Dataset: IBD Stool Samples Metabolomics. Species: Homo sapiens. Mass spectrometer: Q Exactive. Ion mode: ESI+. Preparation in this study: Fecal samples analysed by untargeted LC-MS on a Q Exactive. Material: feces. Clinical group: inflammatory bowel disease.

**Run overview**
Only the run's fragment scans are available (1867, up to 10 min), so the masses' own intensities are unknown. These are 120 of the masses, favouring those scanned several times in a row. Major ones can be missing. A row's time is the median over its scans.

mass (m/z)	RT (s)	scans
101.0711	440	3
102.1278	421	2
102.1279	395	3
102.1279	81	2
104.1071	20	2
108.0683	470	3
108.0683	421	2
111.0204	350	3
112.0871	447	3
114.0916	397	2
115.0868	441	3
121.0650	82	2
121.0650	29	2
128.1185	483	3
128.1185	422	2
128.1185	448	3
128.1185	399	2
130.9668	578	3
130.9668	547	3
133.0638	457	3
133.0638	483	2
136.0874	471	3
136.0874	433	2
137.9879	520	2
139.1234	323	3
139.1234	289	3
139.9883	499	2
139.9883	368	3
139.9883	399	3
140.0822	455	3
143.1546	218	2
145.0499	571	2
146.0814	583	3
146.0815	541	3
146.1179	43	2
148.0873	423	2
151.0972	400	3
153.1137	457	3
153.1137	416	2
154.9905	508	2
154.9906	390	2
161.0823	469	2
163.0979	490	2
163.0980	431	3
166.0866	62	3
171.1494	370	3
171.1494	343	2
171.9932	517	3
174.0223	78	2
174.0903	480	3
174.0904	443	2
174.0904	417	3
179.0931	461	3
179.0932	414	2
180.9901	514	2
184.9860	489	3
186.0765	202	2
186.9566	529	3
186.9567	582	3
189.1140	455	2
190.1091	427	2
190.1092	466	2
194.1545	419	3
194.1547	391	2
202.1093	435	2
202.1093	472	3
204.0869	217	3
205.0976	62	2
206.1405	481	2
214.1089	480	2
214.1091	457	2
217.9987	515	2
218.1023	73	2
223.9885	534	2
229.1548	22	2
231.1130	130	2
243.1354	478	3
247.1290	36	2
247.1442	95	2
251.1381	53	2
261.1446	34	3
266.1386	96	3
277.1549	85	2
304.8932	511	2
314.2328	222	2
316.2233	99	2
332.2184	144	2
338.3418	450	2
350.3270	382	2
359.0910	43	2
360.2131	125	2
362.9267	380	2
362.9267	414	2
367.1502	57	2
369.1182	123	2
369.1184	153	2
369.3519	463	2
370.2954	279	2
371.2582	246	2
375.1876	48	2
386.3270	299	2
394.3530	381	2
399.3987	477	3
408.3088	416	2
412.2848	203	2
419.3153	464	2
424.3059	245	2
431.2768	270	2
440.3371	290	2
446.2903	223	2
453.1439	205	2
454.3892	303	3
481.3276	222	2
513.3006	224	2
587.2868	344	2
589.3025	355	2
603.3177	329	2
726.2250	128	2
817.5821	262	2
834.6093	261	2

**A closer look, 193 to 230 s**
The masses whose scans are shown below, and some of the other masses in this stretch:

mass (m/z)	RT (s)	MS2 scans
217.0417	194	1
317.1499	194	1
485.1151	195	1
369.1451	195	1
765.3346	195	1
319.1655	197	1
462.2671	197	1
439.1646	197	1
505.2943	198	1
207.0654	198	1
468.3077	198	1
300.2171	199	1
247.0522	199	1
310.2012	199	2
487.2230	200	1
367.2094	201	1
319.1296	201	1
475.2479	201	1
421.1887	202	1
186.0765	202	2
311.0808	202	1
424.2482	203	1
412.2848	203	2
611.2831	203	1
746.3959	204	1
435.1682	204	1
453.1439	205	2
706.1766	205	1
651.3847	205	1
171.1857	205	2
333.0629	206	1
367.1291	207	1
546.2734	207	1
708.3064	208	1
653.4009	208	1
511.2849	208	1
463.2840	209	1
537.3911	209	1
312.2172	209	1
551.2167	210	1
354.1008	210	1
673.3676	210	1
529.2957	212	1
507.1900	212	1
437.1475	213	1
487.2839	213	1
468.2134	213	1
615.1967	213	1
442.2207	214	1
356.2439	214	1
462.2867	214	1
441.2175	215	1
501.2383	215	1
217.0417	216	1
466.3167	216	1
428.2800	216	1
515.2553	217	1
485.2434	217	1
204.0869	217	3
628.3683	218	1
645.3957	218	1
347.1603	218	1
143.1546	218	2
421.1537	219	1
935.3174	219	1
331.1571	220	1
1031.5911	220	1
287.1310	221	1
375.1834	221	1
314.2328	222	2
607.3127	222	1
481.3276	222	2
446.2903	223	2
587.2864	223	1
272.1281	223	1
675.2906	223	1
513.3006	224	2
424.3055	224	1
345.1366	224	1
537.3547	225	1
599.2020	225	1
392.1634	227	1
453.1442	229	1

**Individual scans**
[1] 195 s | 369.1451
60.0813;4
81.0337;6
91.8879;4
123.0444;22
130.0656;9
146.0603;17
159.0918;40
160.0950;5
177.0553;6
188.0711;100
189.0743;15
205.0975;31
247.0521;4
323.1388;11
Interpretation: Level 3: related to the [M+H]+ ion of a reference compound, O=C(CCc1ccccc1)NC(Cc1c[nH]c2ccccc12)C(=O)O, with +O2 (+31.9898 Da). (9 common, 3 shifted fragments) So [M+H]+ of C20H20N2O5. The formula is firmer than the structure.
Peaks: 123.0444 C7H7O2+ | 130.0656 C9H8N+ | 146.0603 C9H8NO+ | 159.0918 C10H11N2+ | 188.0711 C11H10NO2+ | 205.0975 C11H13N2O2+ | 323.1388 C19H19N2O3+

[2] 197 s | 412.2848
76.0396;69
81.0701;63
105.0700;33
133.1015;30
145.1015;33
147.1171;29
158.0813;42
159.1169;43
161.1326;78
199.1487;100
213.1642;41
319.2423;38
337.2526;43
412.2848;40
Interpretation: Level 3: related to the [M+H-2H2O]+ ion of Glycoursodeoxycholic acid, CC(CCC(=O)NCC(=O)O)C1CCC2C3C(O)CC4CC(O)CCC4(C)C3CCC12C, with -H2 (-2.0157 Da). 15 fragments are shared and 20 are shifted. Ion formula C26H38NO3+. Treat the relationship as a lead only.
Peaks: 76.0396 C2H6NO2+ | 81.0701 C6H9+ | 105.0700 C8H9+ | 133.1015 C10H13+ | 145.1015 C11H13+ | 147.1171 C11H15+ | 158.0813 C7H12NO3+ | 159.1169 C12H15+ | 161.1326 C12H17+ | 199.1487 C15H19+ | 213.1642 C16H21+ | 319.2423 C24H31+ | 337.2526 C24H33O+ | 412.2848 C26H38NO3+ precursor

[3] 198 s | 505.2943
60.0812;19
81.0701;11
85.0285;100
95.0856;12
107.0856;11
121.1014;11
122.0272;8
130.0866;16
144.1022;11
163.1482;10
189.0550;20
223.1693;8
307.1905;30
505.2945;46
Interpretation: Formula candidates: C24H45N2O7S+, score 0.31. Fragments with one fitting formula: 163.1482 C12H19+, 144.1022 C7H14NO2+, 130.0866 C6H12NO2+, 121.1014 C9H13+, 107.0856 C8H11+, 95.0856 C7H11+, 85.0285 C4H5O2+, 81.0701 C6H9+, 60.0812 C3H10N+.

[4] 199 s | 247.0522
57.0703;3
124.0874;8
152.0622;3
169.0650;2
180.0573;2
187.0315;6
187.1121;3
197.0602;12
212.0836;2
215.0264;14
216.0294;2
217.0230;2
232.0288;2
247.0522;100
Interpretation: C14H12ClO2+; most likely C14H11ClO2 as [M+H]+. No structure assigned.
Candidates for C14H11ClO2 [M+H]+, with the chance of each: methyl 4-(4-chlorophenyl)benzoate, COC(=O)c1ccc(-c2ccc(Cl)cc2)cc1: 22% | methyl 2-chloro-5-phenylbenzoate, COC(=O)c1cc(-c2ccccc2)ccc1Cl: 21% | methyl 4-(3-chlorophenyl)benzoate, COC(=O)c1ccc(-c2cccc(Cl)c2)cc1: 4% | something else: 53%
Peaks: 152.0622 C12H8+• | 169.0650 C12H9O+ | 180.0573 C13H8O+• | 187.0315 C12H8Cl+ | 197.0602 C13H9O2+ | 212.0836 C14H12O2+• | 215.0264 C13H8ClO+ | 232.0288 C13H9ClO2+• | 247.0522 C14H12ClO2+ precursor

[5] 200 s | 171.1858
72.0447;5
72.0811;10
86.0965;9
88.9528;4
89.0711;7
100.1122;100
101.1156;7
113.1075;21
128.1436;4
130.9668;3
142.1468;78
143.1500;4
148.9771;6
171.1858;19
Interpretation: C10H23N2+; most likely C10H22N2 as [M+H]+. No structure assigned.
Candidates for C10H22N2 [M+H]+, with the chance of each: N,N,N',N'-tetraethylethene-1,2-diamine, CCN(C=CN(CC)CC)CC: 17% | something else: 83%
Peaks: 72.0811 C4H10N+ | 86.0965 C5H12N+ | 100.1122 C6H14N+ | 113.1075 C6H13N2+ | 171.1858 C10H23N2+ precursor

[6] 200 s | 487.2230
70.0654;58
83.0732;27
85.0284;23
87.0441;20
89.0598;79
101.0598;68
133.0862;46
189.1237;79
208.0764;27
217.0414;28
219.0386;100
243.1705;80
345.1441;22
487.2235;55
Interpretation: Fragments with one fitting formula: 133.0862 C6H13O3+, 101.0598 C5H9O2+, 89.0598 C4H9O2+, 87.0441 C4H7O2+, 85.0284 C4H5O2+, 70.0654 C4H8N+.

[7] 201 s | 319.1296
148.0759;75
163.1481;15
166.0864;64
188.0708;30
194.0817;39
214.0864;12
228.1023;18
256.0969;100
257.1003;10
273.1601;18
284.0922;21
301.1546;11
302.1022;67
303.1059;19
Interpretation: Tentative composition C16H19N2O5+.
Peaks: 148.0759 C9H10NO+ | 166.0864 C9H12NO2+ | 188.0708 C11H10NO2+ | 194.0817 C10H12NO3+ | 214.0864 C13H12NO2+ | 228.1023 C14H14NO2+ | 256.0969 C15H14NO3+ | 284.0922 C16H14NO4+ | 302.1022 C16H16NO5+

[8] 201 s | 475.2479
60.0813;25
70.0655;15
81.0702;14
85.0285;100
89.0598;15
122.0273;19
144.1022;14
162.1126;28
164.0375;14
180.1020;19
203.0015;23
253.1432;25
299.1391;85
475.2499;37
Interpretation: Formula candidates: C22H39N2O7S+, score 0.55. Assuming C22H39N2O7S+: fragments: 253.1432 C14H21O4+, 203.0015 C7H7O5S+, 180.1020 C10H14NO2+, 164.0375 C5H10NO3S+, 162.1126 C7H16NO3+, 144.1022 C7H14NO2+, 122.0273 C3H8NO2S+, 89.0598 C4H9O2+, 85.0285 C4H5O2+, 81.0702 C6H9+, 70.0655 C4H8N+, 60.0813 C3H10N+.

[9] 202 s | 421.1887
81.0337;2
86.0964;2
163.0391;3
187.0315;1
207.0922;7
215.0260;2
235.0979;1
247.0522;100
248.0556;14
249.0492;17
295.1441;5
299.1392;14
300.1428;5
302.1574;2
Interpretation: Formula candidates: C21H30N2O5P+, score 0.27.

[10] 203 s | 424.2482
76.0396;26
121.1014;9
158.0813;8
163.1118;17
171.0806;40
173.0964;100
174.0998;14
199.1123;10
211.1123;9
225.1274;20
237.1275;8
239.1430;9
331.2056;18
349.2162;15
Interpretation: Tentative composition C26H34NO4+.
Peaks: 76.0396 C2H6NO2+ | 121.1014 C9H13+ | 158.0813 C7H12NO3+ | 163.1118 C11H15O+ | 171.0806 C12H11O+ | 173.0964 C12H13O+ | 199.1123 C14H15O+ | 211.1123 C15H15O+ | 225.1274 C16H17O+ | 237.1275 C17H17O+ | 239.1430 C17H19O+ | 331.2056 C24H27O+ | 349.2162 C24H29O2+

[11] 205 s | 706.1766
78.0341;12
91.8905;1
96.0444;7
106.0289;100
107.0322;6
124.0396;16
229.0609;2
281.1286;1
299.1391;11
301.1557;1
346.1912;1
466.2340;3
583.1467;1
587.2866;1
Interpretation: Tentative composition C36H28N5O11+. Likely class: Carboxylic acids and derivatives.
Peaks: 78.0341 C5H4N+ | 96.0444 C5H6NO+ | 106.0289 C6H4NO+ | 124.0396 C6H6NO2+

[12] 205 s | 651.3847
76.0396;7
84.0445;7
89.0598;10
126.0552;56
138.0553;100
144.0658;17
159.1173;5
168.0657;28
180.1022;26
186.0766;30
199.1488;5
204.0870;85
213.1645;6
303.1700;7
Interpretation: Composition C34H55N2O10+; not identified further.
Candidates, with the chance of each: CC(=O)NC1C(OC2CCC3(C)C(C2)CC(O)C2C3CC(O)C3(C)C(C(C)CCC(=O)NCC(=O)O)CCC23)OC(CO)C(O)C1O as [M+H-H2O]+: 21% | CC(=O)NC1C(OC2CC3CC(=O)CCC3(C)C3CCC4(C)C(C(C)CCC(=O)NCC(=O)O)CCC4C23)OC(CO)C(O)C1O as [M+H]+ (in silico): 7% | something else: 72%
Peaks: 76.0396 C2H6NO2+ | 84.0445 C4H6NO+ | 126.0552 C6H8NO2+ | 138.0553 C7H8NO2+ | 144.0658 C6H10NO3+ | 159.1173 C12H15+ | 168.0657 C8H10NO3+ | 180.1022 C10H14NO2+ | 186.0766 C8H12NO4+ | 199.1488 C15H19+ | 204.0870 C8H14NO5+ | 213.1645 C16H21+ | 303.1700 C17H23N2O3+

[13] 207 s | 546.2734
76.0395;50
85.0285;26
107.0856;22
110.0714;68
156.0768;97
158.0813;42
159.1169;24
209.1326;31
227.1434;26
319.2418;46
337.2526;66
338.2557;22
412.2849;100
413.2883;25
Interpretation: Composition C26H44NO9S+; not identified further. Likely class: Steroids and steroid derivatives.
Peaks: 76.0395 C2H6NO2+ | 85.0285 C4H5O2+ | 107.0856 C8H11+ | 158.0813 C7H12NO3+ | 159.1169 C12H15+ | 209.1326 C16H17+ | 227.1434 C16H19O+ | 319.2418 C24H31+ | 337.2526 C24H33O+

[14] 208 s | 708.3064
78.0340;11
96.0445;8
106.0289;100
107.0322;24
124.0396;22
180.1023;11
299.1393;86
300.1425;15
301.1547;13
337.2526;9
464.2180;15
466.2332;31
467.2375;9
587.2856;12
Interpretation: Fragments with one fitting formula: 124.0396 C6H6NO2+, 96.0445 C5H6NO+, 78.0340 C5H4N+.

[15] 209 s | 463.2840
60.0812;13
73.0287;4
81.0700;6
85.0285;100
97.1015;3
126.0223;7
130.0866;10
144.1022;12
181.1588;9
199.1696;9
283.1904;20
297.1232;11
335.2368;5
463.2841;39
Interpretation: Formula candidates: C22H43N2O6S+, score 0.22. Fragments with one fitting formula: 144.1022 C7H14NO2+, 130.0866 C6H12NO2+, 85.0285 C4H5O2+, 81.0700 C6H9+, 60.0812 C3H10N+.

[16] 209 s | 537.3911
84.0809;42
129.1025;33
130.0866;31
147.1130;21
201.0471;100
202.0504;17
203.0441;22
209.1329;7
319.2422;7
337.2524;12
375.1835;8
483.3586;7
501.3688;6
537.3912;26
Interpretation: C30H53N2O6+; most likely C30H52N2O6 as [M+H]+. No structure assigned.

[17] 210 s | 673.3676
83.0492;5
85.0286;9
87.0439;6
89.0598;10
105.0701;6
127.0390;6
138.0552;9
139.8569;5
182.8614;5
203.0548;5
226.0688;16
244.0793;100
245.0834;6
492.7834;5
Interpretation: C34H54N2NaO10+; most likely C34H54N2O10 as [M+Na]+. No structure assigned. Likely class: Steroids and steroid derivatives. This ion alone may not settle the call.
Peaks: 83.0492 C5H7O+ | 85.0286 C4H5O2+ | 87.0439 C4H7O2+ | 105.0701 C8H9+ | 127.0390 C6H7O3+ | 138.0552 C7H8NO2+ | 203.0548 C8H11O6+ | 226.0688 C8H13NNaO5+ | 244.0793 C8H15NNaO6+

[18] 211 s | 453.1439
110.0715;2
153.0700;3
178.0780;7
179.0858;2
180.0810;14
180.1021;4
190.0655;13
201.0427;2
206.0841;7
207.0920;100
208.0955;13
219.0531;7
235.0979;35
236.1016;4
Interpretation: Composition C22H22ClN6O3+; not identified further.
Peaks: 180.0810 C13H10N+ | 190.0655 C14H8N+ | 207.0920 C14H11N2+ | 219.0531 C8H12ClN2O3+ | 235.0979 C14H11N4+

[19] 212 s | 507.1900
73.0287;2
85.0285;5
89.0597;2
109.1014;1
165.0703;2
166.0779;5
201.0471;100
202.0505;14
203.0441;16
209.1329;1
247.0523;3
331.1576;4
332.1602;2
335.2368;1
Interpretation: Formula candidates: C19H37N2NaO8PS+, score 0.43.

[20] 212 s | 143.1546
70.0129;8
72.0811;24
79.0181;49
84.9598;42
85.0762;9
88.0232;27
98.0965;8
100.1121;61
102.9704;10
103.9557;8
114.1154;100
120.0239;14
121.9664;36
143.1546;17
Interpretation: C8H19N2+; most likely C8H18N2 as [M+H]+. No structure assigned.
Peaks: 72.0811 C4H10N+ | 85.0762 C4H9N2+ | 98.0965 C6H12N+ | 100.1121 C6H14N+ | 143.1546 C8H19N2+ precursor

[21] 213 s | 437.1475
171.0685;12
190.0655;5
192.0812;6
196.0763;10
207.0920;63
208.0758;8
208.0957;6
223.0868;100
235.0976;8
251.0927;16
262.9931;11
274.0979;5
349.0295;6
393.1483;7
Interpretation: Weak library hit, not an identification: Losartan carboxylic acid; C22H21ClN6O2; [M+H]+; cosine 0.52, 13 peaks. Formula candidates: C20H26N2O7P+, score 0.23.

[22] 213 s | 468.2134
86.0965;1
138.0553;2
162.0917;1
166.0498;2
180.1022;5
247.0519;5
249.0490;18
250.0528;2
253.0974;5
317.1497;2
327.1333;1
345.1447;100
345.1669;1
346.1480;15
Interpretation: Tentative composition C25H30N3O6+.
Peaks: 180.1022 C10H14NO2+ | 253.0974 C15H13N2O2+ | 345.1447 C18H21N2O5+

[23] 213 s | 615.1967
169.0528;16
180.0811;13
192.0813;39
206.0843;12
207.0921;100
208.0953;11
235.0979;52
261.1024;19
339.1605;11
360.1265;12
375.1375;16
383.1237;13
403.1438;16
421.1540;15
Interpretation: C28H32ClN6O8+; most likely C28H31ClN6O8 as [M+H]+. No structure assigned.
Peaks: 169.0528 C8H10ClN2+ | 180.0811 C13H10N+ | 192.0813 C14H10N+ | 206.0843 C14H10N2+• | 207.0921 C14H11N2+ | 235.0979 C14H11N4+ | 261.1024 C17H13N2O+ | 360.1265 C22H19ClN3+

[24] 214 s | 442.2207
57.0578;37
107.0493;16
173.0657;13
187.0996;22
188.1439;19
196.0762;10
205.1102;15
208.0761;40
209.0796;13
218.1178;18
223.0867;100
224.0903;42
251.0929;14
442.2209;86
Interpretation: Fragments with one fitting formula: 107.0493 C7H7O+.

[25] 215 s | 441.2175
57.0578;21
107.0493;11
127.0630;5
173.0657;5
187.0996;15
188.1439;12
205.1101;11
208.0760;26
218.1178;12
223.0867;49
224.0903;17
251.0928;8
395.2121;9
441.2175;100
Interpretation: Tentative composition C28H29N2O3+.
Candidates for C28H28N2O3 [M+H]+, with the chance of each: O=C(COc1ccc(C2CCCCC2)cc1)NCc1ccc(-c2nc3ccccc3o2)cc1: 10% | something else: 90%
Peaks: 107.0493 C7H7O+ | 187.0996 C12H13NO+• | 188.1439 C13H18N+ | 205.1101 C12H15NO2+• | 208.0760 C14H10NO+ | 218.1178 C13H16NO2+ | 223.0867 C14H11N2O+ | 395.2121 C27H27N2O+ | 441.2175 C28H29N2O3+ precursor

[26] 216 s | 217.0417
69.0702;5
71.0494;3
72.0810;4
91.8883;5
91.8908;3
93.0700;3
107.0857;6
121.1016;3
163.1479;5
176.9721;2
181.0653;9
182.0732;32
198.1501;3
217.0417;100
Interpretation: C13H10ClO+; most likely C13H9ClO as [M+H]+. No structure assigned.
Peaks: 181.0653 C13H9O+ | 182.0732 C13H10O+• | 217.0417 C13H10ClO+ precursor

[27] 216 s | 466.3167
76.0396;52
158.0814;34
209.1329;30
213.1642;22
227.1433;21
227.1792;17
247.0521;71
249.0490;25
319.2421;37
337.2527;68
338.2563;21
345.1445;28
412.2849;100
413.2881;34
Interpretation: [M+H]+ of C26H43NO6; best candidate, uncertain: glycocholic acid, CC(CCC(=O)NCC(=O)O)C1CCC2C3C(O)CC4CC(O)CCC4(C)C3CC(O)C12C. Likely class: Steroids and steroid derivatives.
Candidates for C26H43NO6 [M+H]+, with the chance of each: glycocholic acid, CC(CCC(=O)NCC(=O)O)C1CCC2C3C(O)CC4CC(O)CCC4(C)C3CC(O)C12C: 54% | CC(CCC(=O)NCC(=O)O)C1CCC2C3(O)CCC4CC(O)CCC4(C)C3CC(O)C12C: 7% | glycohyocholic acid, CC(CCC(=O)NCC(=O)O)C1CCC2C3C(O)C(O)C4CC(O)CCC4(C)C3CCC12C: 6% | something else: 33%
Peaks: 76.0396 C2H6NO2+ | 158.0814 C7H12NO3+ | 209.1329 C16H17+ | 213.1642 C16H21+ | 227.1433 C16H19O+ | 227.1792 C17H23+ | 319.2421 C24H31+ | 337.2527 C24H33O+ | 412.2849 C26H38NO3+

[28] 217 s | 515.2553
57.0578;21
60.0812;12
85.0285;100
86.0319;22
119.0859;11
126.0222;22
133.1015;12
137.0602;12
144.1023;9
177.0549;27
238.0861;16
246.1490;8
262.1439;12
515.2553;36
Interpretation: Formula candidates: C26H40N2NaO5S+, score 0.09. Fragments with one fitting formula: 144.1023 C7H14NO2+, 137.0602 C8H9O2+, 133.1015 C10H13+, 119.0859 C9H11+, 85.0285 C4H5O2+, 60.0812 C3H10N+.

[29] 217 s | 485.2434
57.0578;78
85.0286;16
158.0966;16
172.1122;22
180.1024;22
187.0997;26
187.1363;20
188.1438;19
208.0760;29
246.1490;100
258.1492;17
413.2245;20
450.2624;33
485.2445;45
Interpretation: Fragments with one fitting formula: 172.1122 C12H14N+, 158.0966 C11H12N+, 85.0286 C4H5O2+.

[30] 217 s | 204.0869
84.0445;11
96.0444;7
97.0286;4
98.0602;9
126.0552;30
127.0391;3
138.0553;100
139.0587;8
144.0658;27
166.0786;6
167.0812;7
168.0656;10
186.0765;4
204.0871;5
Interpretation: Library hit: N-acetylglucosamine; C8H15NO6; [M+H-H2O]+; C1(O)OC(CO)C(O)C(O)C1N=C(C)O. Ambiguous: N-Acetyl-D-Mannosamine (CC(=O)NC(C=O)C(O)C(O)C(O)CO) fits too.
Peaks: 84.0445 C4H6NO+ | 96.0444 C5H6NO+ | 97.0286 C5H5O2+ | 98.0602 C5H8NO+ | 126.0552 C6H8NO2+ | 127.0391 C6H7O3+ | 138.0553 C7H8NO2+ | 144.0658 C6H10NO3+ | 168.0656 C8H10NO3+ | 186.0765 C8H12NO4+ | 204.0871 C8H14NO5+ precursor

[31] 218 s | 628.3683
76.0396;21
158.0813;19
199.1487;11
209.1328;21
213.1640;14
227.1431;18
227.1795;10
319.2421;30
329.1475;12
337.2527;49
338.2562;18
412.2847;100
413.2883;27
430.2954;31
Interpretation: C32H54NO11+; most likely C32H53NO11 as [M+H]+. No structure assigned. Likely class: Steroids and steroid derivatives.
Candidates for C32H53NO11 [M+H]+, with the chance of each: CC(CCC(=O)NCC(=O)O)C1CCC2C3C(O)CC4CC(OC5OC(CO)C(O)C(O)C5O)CCC4(C)C3CC(O)C12C (in silico): 8% | CC(CCC(=O)NCC(=O)O)C1CCC2C3C(O)CC4CC(O)CCC4(C)C3CC(OC3OC(CO)C(O)C(O)C3O)C12C (in silico): 3% | something else: 89%
Peaks: 76.0396 C2H6NO2+ | 158.0813 C7H12NO3+ | 199.1487 C15H19+ | 209.1328 C16H17+ | 213.1640 C16H21+ | 227.1431 C16H19O+ | 227.1795 C17H23+ | 319.2421 C24H31+ | 329.1475 C15H23NO7+• | 337.2527 C24H33O+ | 430.2954 C26H40NO4+

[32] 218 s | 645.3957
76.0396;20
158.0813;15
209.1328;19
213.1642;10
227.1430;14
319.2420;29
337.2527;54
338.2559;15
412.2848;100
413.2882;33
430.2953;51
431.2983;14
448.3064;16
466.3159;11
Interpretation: Appears at about the same time as scan 31, and the two masses fit one molecule, C32H53NO11, as [M+H]+ there and [M+NH4]+ here. So this ion is probably C32H57N2O11+.

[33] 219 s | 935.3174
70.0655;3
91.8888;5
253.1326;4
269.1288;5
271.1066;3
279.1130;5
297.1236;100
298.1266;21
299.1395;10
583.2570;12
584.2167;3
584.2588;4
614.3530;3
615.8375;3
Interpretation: C45H51N4O18+; most likely C45H50N4O18 as [M+H]+. No structure assigned. Likely class: Tetrapyrroles and derivatives.
Peaks: 269.1288 C16H17N2O2+ | 279.1130 C17H15N2O2+ | 297.1236 C17H17N2O3+ | 299.1395 C17H19N2O3+

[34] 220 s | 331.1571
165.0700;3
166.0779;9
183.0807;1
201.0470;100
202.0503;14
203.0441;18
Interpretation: [M+H]+ of C19H23ClN2O, probably 2-[4-[(4-chlorophenyl)-phenylmethyl]piperazin-1-yl]ethanol, OCCN1CCN(C(c2ccccc2)c2ccc(Cl)cc2)CC1. Likely class: Benzene and substituted derivatives.
Candidates for C19H23ClN2O [M+H]+, with the chance of each: 2-[4-[(4-chlorophenyl)-phenylmethyl]piperazin-1-yl]ethanol, OCCN1CCN(C(c2ccccc2)c2ccc(Cl)cc2)CC1: 74% | something else: 26%
Peaks: 201.0470 C13H10Cl+ (*C(c1ccccc1)c1ccc(Cl)cc1)

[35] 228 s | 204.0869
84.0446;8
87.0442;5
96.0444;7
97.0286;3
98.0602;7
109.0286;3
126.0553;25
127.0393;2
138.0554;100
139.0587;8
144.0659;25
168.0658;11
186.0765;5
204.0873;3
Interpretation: Composition C8H14NO5+; not identified further. Likely class: Organooxygen compounds.
Peaks: 84.0446 C4H6NO+ | 87.0442 C4H7O2+ | 96.0444 C5H6NO+ | 98.0602 C5H8NO+ | 126.0553 C6H8NO2+ | 138.0554 C7H8NO2+ | 144.0659 C6H10NO3+ | 168.0658 C8H10NO3+ | 186.0765 C8H12NO4+ | 204.0873 C8H14NO5+ precursor

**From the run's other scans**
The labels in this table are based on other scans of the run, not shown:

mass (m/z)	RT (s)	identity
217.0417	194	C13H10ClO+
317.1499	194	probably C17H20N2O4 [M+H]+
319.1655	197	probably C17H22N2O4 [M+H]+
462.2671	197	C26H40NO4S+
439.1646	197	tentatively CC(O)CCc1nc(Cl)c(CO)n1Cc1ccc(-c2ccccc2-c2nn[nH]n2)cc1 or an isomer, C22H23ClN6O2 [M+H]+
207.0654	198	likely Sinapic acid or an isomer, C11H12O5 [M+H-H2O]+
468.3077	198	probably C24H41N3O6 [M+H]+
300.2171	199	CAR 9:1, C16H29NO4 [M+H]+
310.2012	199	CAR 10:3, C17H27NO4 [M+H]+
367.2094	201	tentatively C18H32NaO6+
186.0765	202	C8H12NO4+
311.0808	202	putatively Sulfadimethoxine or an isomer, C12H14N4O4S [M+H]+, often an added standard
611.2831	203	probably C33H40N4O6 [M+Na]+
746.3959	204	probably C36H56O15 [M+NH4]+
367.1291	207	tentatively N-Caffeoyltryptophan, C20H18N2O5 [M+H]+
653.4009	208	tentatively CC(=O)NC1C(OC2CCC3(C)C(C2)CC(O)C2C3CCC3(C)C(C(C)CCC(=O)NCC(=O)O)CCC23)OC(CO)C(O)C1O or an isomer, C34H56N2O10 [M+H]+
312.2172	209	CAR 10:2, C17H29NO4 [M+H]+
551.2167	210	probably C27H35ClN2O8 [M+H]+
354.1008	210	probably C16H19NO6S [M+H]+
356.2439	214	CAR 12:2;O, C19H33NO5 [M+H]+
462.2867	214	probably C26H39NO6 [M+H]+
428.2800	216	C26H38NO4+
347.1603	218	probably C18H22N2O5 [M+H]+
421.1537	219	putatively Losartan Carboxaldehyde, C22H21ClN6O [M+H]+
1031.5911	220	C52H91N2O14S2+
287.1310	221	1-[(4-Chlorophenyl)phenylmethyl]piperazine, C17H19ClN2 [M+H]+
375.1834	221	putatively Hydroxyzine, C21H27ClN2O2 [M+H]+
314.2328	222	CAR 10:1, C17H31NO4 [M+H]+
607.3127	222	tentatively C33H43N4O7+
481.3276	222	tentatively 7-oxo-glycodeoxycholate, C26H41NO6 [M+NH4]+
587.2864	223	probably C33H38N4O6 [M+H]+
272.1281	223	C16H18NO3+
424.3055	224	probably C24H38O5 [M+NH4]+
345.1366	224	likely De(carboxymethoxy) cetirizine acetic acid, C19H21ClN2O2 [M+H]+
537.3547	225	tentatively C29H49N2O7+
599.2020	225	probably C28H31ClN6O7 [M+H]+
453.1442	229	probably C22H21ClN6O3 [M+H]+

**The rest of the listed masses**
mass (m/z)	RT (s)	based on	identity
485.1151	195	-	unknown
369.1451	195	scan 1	probably C20H20N2O5 [M+H]+
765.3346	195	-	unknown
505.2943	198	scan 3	unknown
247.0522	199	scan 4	probably C14H11ClO2 [M+H]+
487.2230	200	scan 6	unknown
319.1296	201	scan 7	tentatively C16H19N2O5+
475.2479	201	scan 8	unknown
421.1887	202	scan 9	unknown
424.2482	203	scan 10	tentatively C26H34NO4+
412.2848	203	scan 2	C26H38NO3+
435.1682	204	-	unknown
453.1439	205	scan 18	C22H22ClN6O3+
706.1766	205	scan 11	tentatively C36H28N5O11+
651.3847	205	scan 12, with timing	probably [M+H]+ of the molecule that gives 673.3676 (C34H54N2O10)
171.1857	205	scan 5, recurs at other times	probably C10H22N2 [M+H]+ (perhaps background, or a peak's tail)
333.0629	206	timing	probably [M+Na]+ of the molecule that gives 311.0808 (putatively Sulfadimethoxine or an isomer), often an added standard
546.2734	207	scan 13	C26H44NO9S+
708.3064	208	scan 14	unknown
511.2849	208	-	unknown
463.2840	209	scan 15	unknown
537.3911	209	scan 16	probably C30H52N2O6 [M+H]+
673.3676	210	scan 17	probably C34H54N2O10 [M+Na]+
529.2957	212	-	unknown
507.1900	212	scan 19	unknown
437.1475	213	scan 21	unknown
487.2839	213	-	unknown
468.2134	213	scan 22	tentatively C25H30N3O6+
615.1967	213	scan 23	probably C28H31ClN6O8 [M+H]+
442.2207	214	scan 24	unknown
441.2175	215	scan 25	tentatively C28H29N2O3+
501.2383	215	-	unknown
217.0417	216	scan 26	probably C13H9ClO [M+H]+
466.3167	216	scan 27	tentatively glycocholic acid, C26H43NO6 [M+H]+
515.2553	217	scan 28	unknown
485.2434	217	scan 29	unknown
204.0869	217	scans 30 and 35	putatively N-acetylglucosamine or an isomer, C8H15NO6 [M+H-H2O]+
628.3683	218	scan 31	probably C32H53NO11 [M+H]+
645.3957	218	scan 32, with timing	probably [M+NH4]+ of the molecule that gives 628.3683 (C32H53NO11)
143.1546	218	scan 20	probably C8H18N2 [M+H]+
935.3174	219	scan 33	probably C45H50N4O18 [M+H]+
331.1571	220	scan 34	likely 2-[4-[(4-chlorophenyl)-phenylmethyl]piperazin-1-yl]ethanol, C19H23ClN2O [M+H]+
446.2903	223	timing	probably [M+H-H2O]+ of the molecule that gives 481.3276 (tentatively 7-oxo-glycodeoxycholate)
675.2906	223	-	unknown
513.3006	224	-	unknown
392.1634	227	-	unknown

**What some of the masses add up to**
- At 202 s, 2 masses probably come from one molecule, putatively Sulfadimethoxine or an isomer (C12H14N4O4S), often an added standard: 311.0808 [M+H]+ and 333.0629 [M+Na]+.
- At 210 s, 2 masses probably come from one molecule, C34H54N2O10: 673.3676 [M+Na]+ and 651.3847 [M+H]+.
- At 218 s, 2 masses probably come from one molecule, C32H53NO11: 628.3683 [M+H]+ and 645.3957 [M+NH4]+.
- At 222 s, 2 masses probably come from one molecule, tentatively 7-oxo-glycodeoxycholate (C26H41NO6): 481.3276 [M+NH4]+ and 446.2903 [M+H-H2O]+.